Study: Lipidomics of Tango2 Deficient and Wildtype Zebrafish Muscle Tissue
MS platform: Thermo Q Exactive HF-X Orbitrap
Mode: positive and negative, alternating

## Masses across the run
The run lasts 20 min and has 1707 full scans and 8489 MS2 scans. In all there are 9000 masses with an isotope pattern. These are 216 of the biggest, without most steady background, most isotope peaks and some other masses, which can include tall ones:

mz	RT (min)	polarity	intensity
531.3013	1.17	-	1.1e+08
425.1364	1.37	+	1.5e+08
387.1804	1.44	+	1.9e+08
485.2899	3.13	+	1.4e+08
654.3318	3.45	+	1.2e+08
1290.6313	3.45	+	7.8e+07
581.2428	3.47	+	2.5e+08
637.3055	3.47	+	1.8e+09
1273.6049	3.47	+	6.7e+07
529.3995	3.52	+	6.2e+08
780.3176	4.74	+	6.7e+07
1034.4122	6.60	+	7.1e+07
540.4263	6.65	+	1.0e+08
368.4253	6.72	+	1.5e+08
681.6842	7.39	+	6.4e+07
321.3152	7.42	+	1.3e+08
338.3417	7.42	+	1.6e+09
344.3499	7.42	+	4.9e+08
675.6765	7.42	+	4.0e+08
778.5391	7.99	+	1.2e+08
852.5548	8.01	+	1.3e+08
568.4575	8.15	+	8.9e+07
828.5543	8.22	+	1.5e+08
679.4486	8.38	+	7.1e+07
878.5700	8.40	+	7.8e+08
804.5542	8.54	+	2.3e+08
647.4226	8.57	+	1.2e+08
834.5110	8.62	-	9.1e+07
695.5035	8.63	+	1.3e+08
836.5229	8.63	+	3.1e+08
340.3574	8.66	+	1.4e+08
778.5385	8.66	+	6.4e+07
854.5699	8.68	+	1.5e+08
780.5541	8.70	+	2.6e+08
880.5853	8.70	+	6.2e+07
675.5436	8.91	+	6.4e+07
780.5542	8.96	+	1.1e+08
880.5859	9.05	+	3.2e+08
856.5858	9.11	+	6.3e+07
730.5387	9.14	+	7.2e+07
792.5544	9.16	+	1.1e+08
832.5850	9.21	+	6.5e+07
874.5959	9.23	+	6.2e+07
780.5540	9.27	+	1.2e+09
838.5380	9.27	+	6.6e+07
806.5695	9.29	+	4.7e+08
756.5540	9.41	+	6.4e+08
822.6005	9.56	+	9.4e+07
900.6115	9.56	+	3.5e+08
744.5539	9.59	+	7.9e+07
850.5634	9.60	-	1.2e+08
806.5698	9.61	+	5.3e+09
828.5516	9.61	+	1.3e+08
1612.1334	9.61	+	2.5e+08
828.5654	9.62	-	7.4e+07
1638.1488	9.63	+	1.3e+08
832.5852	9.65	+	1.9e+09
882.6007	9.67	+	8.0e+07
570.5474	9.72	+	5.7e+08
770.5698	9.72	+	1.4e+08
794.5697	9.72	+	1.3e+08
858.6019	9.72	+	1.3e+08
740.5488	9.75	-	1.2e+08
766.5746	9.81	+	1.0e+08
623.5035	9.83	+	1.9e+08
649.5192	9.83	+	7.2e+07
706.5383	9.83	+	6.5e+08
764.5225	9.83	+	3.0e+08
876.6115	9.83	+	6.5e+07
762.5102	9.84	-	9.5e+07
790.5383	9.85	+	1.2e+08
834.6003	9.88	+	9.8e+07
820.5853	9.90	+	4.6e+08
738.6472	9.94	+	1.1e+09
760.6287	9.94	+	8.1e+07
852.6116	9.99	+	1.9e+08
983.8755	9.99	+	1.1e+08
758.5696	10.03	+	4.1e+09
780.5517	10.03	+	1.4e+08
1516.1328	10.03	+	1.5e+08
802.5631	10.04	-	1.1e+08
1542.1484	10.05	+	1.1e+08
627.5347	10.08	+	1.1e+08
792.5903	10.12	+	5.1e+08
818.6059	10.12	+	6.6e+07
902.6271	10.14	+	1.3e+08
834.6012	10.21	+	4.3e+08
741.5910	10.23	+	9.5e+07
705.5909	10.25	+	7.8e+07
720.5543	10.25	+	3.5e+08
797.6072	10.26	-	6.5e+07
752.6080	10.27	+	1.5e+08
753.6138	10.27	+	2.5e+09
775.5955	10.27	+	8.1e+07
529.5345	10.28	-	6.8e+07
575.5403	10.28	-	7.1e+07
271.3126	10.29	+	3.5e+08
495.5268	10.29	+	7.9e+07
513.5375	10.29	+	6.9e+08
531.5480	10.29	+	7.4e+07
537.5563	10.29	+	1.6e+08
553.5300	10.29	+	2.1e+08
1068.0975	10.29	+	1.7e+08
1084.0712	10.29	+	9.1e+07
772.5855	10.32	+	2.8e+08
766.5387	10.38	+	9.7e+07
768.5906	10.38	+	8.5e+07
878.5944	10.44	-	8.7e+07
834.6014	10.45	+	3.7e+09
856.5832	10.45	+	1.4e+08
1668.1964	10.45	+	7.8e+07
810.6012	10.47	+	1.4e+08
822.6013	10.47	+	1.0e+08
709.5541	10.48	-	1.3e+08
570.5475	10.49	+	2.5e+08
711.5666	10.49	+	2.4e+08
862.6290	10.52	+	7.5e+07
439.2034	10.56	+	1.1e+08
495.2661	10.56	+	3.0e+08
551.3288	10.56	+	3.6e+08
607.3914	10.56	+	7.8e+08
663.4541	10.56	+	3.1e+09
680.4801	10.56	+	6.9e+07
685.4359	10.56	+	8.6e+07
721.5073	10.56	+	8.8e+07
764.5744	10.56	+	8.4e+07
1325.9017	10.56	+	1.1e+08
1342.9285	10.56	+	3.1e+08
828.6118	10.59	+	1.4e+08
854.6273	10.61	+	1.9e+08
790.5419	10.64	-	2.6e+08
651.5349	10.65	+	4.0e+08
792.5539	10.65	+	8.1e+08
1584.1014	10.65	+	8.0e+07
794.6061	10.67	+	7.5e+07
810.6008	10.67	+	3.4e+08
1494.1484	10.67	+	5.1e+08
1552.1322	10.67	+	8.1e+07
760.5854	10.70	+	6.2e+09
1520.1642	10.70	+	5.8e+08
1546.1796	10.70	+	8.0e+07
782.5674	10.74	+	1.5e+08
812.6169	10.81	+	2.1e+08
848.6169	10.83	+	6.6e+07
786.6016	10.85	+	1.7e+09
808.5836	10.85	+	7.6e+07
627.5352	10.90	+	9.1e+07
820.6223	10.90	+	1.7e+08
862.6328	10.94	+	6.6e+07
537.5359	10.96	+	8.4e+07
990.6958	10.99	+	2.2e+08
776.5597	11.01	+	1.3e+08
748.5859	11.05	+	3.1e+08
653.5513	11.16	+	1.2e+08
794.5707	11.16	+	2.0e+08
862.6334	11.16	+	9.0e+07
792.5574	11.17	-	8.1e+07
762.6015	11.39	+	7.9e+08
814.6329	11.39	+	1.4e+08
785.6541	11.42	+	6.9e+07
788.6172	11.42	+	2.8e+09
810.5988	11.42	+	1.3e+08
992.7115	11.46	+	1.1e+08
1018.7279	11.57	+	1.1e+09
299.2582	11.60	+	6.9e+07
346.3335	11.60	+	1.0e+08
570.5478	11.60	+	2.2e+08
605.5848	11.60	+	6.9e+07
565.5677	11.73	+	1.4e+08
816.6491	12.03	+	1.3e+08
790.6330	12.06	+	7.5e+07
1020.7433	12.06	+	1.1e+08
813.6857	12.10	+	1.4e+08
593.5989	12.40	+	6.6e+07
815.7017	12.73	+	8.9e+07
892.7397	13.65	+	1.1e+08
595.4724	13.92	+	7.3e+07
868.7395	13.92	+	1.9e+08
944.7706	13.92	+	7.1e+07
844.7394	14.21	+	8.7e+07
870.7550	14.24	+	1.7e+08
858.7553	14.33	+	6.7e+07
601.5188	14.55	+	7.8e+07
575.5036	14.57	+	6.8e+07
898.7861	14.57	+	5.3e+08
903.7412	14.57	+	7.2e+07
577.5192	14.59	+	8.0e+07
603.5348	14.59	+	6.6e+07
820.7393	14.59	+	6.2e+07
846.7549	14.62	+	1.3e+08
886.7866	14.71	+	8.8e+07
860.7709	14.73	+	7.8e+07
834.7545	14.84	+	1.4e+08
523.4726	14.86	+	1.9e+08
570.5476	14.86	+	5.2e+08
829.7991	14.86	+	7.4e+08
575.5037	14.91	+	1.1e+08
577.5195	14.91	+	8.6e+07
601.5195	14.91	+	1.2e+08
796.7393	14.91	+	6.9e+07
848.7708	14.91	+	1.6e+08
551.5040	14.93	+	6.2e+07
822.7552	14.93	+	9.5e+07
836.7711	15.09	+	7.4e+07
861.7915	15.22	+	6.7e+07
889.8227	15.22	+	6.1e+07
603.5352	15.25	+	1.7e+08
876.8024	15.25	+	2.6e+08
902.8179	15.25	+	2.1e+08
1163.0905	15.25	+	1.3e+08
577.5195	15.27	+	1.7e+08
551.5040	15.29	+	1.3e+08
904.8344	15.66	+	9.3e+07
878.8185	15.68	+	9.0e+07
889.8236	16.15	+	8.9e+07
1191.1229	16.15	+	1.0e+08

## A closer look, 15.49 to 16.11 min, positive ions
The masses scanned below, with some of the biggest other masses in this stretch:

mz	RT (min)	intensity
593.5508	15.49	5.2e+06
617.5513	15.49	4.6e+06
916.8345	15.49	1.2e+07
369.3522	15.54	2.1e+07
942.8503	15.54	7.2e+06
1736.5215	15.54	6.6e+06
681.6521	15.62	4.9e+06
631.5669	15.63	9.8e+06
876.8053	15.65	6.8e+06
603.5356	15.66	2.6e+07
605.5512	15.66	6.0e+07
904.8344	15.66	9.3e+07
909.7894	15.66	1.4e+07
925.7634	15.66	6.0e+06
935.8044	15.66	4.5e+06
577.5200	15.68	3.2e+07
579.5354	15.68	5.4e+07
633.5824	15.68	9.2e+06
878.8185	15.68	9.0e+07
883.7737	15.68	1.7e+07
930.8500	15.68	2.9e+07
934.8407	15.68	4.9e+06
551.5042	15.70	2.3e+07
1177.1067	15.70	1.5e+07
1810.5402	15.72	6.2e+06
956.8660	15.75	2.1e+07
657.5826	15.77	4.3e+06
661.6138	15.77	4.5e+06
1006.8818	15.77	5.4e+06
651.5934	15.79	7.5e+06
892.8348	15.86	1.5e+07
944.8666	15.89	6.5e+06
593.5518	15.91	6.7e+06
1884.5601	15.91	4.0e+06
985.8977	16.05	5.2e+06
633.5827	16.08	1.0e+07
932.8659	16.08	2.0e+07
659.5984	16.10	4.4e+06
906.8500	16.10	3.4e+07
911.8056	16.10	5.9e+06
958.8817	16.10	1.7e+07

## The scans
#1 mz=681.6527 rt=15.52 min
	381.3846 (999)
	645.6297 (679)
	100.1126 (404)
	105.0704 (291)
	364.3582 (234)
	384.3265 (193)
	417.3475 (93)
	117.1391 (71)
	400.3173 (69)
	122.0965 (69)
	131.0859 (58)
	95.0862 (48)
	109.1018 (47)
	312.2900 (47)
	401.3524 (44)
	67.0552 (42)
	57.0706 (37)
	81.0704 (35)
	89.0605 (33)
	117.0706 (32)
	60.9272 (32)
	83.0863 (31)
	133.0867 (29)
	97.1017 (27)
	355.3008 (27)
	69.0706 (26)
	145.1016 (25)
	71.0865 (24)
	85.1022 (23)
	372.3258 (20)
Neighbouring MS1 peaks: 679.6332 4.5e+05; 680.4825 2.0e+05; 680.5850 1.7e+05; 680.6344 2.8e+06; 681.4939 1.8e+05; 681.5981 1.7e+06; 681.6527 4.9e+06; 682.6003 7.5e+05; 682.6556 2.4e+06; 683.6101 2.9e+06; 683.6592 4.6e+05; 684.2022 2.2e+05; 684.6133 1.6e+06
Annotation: C42H85N2O4+; most likely C42H84N2O4 as [M+H]+. No structure assigned.

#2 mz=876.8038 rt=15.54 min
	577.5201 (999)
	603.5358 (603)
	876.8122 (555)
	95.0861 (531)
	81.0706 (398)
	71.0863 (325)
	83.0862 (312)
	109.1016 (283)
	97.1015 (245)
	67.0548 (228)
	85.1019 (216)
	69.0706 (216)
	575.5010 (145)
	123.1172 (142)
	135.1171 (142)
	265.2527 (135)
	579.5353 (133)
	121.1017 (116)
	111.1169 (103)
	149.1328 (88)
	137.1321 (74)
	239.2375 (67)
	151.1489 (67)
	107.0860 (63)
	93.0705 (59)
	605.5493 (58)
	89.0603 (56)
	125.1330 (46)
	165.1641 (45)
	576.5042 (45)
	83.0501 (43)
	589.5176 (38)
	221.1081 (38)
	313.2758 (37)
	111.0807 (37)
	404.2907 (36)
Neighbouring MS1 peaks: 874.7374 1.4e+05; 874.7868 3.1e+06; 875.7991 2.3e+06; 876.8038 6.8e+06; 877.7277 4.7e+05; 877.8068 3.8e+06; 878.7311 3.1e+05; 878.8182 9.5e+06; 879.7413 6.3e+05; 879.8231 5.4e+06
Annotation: [M+NH4]+ of TG 52:2, C55H102O6 (rule-based lipid annotation). Only the total of carbons and double bonds is known.

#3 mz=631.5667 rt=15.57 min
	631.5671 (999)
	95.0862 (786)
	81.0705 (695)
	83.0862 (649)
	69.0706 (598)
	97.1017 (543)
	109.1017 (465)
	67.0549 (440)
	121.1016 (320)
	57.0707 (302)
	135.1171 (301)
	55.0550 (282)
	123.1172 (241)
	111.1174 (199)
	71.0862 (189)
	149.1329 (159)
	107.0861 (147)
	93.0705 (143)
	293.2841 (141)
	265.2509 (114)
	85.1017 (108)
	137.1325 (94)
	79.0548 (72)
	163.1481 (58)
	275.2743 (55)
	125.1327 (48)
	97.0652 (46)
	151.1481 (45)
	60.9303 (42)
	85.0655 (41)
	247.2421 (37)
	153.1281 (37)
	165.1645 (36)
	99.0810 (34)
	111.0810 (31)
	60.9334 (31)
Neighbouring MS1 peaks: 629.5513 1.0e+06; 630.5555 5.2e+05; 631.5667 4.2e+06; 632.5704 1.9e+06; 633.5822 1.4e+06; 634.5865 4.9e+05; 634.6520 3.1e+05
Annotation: Assigned product ions: 109.1017 C8H13+, 97.1017 C7H13+, 95.0862 C7H11+, 83.0862 C6H11+, 81.0705 C6H9+, 69.0706 C5H9+. Composition C41H75O4+; not identified further.

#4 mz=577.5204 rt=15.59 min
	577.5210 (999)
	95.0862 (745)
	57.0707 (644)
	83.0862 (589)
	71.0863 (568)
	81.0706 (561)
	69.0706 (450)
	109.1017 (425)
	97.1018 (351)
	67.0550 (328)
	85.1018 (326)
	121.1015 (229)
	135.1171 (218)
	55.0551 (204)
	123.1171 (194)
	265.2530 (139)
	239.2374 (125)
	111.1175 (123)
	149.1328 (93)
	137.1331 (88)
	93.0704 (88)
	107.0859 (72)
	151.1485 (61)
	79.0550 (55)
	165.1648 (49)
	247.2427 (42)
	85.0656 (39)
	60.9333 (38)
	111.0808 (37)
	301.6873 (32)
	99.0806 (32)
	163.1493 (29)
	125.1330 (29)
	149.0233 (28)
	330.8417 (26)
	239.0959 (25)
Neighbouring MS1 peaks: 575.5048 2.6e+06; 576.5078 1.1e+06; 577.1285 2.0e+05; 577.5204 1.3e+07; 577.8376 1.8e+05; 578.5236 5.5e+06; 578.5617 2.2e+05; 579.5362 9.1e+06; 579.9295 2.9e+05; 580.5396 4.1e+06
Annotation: Composition C37H69O4+; not identified further.

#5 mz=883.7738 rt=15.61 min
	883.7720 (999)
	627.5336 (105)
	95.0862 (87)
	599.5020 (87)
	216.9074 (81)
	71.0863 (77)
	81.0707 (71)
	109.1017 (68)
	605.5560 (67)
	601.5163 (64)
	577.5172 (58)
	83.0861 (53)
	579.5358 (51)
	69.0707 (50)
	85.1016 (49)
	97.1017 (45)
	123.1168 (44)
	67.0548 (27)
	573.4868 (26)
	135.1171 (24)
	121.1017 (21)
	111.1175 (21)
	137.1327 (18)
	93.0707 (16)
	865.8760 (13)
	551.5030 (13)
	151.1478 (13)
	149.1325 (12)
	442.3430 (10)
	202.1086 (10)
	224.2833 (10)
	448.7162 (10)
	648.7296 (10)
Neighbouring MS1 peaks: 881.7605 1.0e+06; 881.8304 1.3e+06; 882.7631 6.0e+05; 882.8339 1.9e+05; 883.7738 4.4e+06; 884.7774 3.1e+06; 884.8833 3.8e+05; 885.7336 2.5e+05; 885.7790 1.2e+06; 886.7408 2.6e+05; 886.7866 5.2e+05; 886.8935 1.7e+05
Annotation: C55H104NaO6+; most likely C55H104O6 as [M+Na]+. No structure assigned.

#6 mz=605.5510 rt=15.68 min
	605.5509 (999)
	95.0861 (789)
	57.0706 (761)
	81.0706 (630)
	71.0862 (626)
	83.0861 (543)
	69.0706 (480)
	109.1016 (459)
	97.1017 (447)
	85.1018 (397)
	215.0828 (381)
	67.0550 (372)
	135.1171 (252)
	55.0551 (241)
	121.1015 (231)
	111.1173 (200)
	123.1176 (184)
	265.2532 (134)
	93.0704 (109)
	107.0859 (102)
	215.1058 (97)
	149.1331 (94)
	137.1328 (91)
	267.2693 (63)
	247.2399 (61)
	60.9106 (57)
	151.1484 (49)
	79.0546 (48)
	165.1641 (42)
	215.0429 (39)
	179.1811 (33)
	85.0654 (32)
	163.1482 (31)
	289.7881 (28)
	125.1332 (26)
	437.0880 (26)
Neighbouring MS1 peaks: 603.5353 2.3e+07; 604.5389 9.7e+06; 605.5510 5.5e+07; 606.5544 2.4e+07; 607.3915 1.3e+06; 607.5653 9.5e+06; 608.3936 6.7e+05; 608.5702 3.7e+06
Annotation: Composition C39H73O4+; not identified further.

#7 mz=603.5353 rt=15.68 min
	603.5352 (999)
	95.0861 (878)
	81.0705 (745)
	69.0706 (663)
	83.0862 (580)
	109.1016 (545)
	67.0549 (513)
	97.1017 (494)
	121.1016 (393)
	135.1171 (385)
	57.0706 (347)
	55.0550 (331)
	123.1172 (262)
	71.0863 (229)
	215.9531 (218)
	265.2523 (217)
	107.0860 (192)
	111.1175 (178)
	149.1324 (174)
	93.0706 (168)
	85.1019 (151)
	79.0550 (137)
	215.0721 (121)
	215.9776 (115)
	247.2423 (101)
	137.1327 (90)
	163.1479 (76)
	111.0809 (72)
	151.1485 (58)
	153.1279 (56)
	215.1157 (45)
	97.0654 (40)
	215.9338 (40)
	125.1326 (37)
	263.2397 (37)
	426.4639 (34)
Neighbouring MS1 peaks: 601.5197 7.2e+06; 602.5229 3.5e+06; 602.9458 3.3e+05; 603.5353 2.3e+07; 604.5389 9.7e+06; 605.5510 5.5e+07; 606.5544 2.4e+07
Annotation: Fragments: 95.0861 C7H11+, 83.0862 C6H11+, 81.0705 C6H9+, 69.0706 C5H9+. C39H71O4+; most likely C39H72O5 as [M+H-H2O]+. No structure assigned. Likely class: Glycerolipids.

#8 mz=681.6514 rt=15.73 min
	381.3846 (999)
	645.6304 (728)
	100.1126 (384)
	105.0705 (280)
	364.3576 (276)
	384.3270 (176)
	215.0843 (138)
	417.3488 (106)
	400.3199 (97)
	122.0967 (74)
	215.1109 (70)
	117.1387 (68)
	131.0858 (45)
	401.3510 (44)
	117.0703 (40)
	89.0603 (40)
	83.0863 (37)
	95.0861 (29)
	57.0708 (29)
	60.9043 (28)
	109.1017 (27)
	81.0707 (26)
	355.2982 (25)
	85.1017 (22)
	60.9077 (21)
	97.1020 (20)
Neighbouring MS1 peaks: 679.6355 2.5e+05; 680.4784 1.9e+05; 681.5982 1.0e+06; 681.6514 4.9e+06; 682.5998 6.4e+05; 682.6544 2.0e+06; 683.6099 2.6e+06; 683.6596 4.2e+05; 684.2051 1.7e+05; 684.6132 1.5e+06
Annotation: Assigned ions: 645.6304 C42H81N2O2+, 381.3846 C24H49N2O+, 105.0705 C8H9+, 100.1126 C6H14N+. C42H85N2O4+; most likely C42H84N2O4 as [M+H]+. No structure assigned. Likely class: Fatty Acyls.

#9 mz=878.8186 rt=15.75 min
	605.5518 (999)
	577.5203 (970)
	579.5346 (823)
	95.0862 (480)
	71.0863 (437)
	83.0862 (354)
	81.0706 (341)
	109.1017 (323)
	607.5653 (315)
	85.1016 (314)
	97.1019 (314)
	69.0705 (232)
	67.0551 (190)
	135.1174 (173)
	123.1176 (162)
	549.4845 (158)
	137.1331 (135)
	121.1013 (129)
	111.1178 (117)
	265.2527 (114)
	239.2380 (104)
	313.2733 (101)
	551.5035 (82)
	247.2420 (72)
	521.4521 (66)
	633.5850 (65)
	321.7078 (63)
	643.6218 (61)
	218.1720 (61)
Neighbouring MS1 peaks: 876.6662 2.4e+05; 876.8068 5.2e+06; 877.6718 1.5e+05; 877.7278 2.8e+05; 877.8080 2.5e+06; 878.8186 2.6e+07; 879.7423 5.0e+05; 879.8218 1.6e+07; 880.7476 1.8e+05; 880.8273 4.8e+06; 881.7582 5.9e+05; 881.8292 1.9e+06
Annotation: Elutes with scan 5, and together they fit one molecule, C55H104O6, as [M+Na]+ there and [M+NH4]+ here. [M+NH4]+ of TG 52:1, C55H104O6 (rule-based lipid annotation). Sum composition; the individual chains are not resolved.

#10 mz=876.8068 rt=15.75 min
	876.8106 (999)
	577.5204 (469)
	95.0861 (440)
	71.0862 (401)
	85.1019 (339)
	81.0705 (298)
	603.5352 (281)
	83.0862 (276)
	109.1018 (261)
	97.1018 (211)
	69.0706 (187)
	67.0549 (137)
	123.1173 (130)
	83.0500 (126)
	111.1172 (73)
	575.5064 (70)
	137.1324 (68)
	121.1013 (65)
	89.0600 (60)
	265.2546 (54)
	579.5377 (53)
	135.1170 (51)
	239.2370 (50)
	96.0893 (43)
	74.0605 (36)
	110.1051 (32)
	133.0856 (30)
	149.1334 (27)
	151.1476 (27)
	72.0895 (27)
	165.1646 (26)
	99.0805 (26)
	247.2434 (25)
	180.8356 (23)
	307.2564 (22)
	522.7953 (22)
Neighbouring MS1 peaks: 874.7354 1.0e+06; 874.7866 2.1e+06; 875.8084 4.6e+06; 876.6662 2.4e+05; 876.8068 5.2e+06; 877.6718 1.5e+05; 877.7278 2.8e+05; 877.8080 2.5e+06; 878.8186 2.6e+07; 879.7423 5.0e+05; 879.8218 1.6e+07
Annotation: Level 3: TG 52:2 | C55H102O6 | [M+NH4]+.

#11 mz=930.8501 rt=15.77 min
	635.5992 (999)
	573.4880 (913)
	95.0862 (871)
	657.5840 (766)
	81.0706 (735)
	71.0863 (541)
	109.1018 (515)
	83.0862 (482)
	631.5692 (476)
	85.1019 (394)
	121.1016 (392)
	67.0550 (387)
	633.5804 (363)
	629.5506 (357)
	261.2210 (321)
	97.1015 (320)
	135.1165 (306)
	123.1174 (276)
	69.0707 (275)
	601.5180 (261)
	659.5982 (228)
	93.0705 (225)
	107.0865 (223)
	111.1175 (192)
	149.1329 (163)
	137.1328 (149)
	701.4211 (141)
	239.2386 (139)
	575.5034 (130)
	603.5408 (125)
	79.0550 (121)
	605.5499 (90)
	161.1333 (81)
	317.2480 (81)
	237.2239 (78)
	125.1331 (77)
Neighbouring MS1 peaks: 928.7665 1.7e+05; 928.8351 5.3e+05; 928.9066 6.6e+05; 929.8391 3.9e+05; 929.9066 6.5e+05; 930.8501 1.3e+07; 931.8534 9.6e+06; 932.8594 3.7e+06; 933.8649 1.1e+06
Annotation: Fragments: 657.5840 C43H77O4+, 635.5992 C41H79O4+, 573.4880 C37H65O4+, 95.0862 C7H11+. Lipid: TG 56:3 (C59H108O6, [M+NH4]+).

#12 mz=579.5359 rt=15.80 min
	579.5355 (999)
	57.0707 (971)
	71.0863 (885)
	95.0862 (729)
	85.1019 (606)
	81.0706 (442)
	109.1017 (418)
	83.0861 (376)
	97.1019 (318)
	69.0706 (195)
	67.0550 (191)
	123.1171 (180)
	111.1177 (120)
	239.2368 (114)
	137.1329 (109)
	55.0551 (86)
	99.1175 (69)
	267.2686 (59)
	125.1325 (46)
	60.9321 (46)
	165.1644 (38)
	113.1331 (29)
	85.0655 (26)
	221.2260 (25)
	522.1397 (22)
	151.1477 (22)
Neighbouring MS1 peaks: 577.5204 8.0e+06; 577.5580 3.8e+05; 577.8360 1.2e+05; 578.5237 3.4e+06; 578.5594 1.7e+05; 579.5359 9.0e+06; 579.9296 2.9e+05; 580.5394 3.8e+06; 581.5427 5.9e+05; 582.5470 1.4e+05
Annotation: Composition C37H71O4+; not identified further.

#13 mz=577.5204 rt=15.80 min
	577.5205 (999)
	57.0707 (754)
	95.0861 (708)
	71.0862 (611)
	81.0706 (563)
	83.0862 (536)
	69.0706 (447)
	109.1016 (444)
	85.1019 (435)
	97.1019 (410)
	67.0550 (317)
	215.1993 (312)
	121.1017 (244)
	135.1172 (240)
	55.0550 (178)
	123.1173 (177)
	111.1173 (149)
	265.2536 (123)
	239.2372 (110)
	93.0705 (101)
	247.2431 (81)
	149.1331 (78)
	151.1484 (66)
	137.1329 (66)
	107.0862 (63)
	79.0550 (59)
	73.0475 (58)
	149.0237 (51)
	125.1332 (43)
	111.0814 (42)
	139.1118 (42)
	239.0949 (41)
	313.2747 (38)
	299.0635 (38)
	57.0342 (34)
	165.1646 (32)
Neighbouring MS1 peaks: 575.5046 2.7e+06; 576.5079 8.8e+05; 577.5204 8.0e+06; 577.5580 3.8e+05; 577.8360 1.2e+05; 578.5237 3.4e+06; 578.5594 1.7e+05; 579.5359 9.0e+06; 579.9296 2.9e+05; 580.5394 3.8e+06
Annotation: Composition C37H69O4+; not identified further.

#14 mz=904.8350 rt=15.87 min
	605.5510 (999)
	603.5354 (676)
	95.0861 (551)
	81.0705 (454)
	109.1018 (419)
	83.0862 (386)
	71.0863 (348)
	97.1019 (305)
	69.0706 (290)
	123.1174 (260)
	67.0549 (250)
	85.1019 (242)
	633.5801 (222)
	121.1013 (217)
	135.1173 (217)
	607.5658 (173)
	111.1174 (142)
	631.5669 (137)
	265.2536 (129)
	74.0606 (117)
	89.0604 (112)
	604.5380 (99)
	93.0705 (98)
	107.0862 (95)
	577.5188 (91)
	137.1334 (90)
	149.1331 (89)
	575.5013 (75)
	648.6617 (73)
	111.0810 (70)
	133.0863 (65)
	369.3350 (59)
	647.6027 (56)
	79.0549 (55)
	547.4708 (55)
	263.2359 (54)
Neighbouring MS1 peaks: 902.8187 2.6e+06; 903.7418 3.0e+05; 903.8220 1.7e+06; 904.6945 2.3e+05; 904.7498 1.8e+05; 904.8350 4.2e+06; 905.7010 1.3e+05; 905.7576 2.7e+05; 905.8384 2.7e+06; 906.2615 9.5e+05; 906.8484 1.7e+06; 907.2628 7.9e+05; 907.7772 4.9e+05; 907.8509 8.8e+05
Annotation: Composition C57H110NO6+; not identified further. Likely class: Glycerolipids.

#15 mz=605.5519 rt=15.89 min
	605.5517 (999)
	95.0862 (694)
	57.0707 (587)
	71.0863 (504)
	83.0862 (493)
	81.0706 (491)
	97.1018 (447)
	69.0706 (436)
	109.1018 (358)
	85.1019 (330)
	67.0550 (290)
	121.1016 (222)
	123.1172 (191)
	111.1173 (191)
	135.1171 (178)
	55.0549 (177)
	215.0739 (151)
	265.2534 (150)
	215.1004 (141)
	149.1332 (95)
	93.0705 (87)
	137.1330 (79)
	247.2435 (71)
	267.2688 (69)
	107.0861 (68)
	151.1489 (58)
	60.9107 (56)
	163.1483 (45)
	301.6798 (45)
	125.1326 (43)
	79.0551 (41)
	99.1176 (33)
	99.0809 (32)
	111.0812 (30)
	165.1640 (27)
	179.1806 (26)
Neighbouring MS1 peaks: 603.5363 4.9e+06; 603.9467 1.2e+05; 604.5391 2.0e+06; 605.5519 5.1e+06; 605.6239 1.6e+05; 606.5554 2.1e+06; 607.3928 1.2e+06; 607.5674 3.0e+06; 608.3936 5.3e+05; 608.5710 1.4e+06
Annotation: Comes out with scan 9, which has this ion among its fragments, so it may be a piece formed before the scan. Going by this scan only: Composition C39H73O4+; not identified further.

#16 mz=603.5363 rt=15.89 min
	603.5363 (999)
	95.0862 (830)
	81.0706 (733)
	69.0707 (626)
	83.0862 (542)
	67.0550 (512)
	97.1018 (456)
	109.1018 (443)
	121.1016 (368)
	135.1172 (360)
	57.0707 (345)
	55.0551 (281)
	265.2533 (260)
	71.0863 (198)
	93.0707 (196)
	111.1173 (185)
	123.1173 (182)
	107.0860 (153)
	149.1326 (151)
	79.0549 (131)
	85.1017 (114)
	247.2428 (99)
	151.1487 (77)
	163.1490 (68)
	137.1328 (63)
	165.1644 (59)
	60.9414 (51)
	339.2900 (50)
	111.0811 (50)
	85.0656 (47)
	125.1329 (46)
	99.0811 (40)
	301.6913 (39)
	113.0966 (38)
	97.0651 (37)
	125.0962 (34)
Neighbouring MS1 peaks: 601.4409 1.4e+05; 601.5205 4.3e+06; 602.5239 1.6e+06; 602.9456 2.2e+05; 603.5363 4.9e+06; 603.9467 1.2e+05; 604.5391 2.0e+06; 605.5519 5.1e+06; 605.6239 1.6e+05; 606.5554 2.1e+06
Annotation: Composition C39H71O4+; not identified further.

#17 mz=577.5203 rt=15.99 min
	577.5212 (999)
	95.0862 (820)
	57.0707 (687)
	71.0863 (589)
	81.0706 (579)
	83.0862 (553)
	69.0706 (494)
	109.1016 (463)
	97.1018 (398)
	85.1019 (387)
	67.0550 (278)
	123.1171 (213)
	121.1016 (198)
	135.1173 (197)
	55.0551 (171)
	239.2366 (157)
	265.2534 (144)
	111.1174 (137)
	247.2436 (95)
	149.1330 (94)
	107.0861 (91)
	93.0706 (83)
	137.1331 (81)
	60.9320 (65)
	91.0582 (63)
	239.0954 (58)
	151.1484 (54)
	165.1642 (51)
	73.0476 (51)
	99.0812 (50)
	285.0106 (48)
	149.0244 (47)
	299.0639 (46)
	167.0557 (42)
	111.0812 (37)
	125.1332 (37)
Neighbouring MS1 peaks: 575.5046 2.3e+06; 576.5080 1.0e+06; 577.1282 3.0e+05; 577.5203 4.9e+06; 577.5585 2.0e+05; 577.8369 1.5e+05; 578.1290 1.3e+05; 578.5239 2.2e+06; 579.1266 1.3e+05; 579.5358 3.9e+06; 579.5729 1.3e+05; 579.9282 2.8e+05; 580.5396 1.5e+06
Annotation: Composition C37H69O4+; not identified further. Likely class: Glycerolipids.

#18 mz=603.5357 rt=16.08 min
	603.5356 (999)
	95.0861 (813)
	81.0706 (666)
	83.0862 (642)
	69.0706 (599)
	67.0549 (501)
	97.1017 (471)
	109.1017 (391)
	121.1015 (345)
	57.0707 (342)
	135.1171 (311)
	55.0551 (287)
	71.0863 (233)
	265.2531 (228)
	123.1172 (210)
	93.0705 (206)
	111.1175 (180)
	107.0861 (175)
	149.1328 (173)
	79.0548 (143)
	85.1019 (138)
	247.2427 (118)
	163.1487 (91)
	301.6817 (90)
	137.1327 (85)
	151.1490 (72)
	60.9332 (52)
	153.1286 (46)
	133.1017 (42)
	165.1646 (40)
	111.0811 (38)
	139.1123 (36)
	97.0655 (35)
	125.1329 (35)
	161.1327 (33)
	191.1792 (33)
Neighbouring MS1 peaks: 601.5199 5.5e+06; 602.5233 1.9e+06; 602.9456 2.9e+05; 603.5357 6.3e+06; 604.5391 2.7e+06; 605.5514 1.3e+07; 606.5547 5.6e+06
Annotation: C39H71O4+; most likely C39H72O5 as [M+H-H2O]+. No structure assigned.

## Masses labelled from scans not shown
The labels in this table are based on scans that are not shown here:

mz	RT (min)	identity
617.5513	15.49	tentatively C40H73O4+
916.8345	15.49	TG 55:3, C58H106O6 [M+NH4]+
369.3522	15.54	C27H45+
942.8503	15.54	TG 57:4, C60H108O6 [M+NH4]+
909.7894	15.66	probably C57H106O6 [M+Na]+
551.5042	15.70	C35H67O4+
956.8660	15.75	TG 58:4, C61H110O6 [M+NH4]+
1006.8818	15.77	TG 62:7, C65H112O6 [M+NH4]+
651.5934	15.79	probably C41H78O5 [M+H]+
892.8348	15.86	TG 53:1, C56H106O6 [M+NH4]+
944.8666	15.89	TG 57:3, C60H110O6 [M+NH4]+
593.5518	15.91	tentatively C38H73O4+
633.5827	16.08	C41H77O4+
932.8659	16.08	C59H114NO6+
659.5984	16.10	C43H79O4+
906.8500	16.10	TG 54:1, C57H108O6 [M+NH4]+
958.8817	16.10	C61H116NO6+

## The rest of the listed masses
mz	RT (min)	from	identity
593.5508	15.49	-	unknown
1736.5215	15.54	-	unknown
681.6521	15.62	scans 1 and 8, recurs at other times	probably C42H84N2O4 [M+H]+ (perhaps background, or a peak's tail)
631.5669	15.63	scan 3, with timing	C41H75O4+, probably an in-source fragment of the molecule that gives 930.8500 (TG 56:3)
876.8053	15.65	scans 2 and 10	TG 52:2, C55H102O6 [M+NH4]+
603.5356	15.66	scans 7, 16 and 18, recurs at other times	probably C39H72O5 [M+H-H2O]+ (perhaps background, or a peak's tail)
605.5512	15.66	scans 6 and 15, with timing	C39H73O4+, probably an in-source fragment of the molecule that gives 878.8185 (TG 52:1)
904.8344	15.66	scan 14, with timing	probably [M+NH4]+ of the molecule that gives 909.7894 (C57H106O6)
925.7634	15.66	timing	probably [M+K]+ of the molecule that gives 909.7894 (C57H106O6)
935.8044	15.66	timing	probably [M+Na]+ of the molecule that gives 930.8500 (TG 56:3)
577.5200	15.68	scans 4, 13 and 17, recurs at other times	C37H69O4+ (perhaps background, or a peak's tail)
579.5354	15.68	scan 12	C37H71O4+
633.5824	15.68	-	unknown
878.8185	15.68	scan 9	TG 52:1, C55H104O6 [M+NH4]+
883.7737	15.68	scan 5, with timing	probably [M+Na]+ of the molecule that gives 878.8185 (TG 52:1)
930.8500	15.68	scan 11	TG 56:3, C59H108O6 [M+NH4]+
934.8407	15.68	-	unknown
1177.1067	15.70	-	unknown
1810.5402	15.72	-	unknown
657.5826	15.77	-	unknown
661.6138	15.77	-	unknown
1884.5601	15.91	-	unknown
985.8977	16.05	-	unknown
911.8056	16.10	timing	probably [M+Na]+ of the molecule that gives 906.8500 (TG 54:1)

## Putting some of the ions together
- At 15.66 min, 3 masses probably come from one molecule, C57H106O6: 909.7894 [M+Na]+, 904.8344 [M+NH4]+ and 925.7634 [M+K]+.
- At 15.68 min, 3 masses probably come from one molecule, TG 52:1 (C55H104O6): 878.8185 [M+NH4]+, 883.7737 [M+Na]+ and 605.5512 fragment.
- At 15.68 min, 3 masses probably come from one molecule, TG 56:3 (C59H108O6): 930.8500 [M+NH4]+, 935.8044 [M+Na]+ and 631.5669 fragment.
- At 16.10 min, 2 masses probably come from one molecule, TG 54:1 (C57H108O6): 906.8500 [M+NH4]+ and 911.8056 [M+Na]+.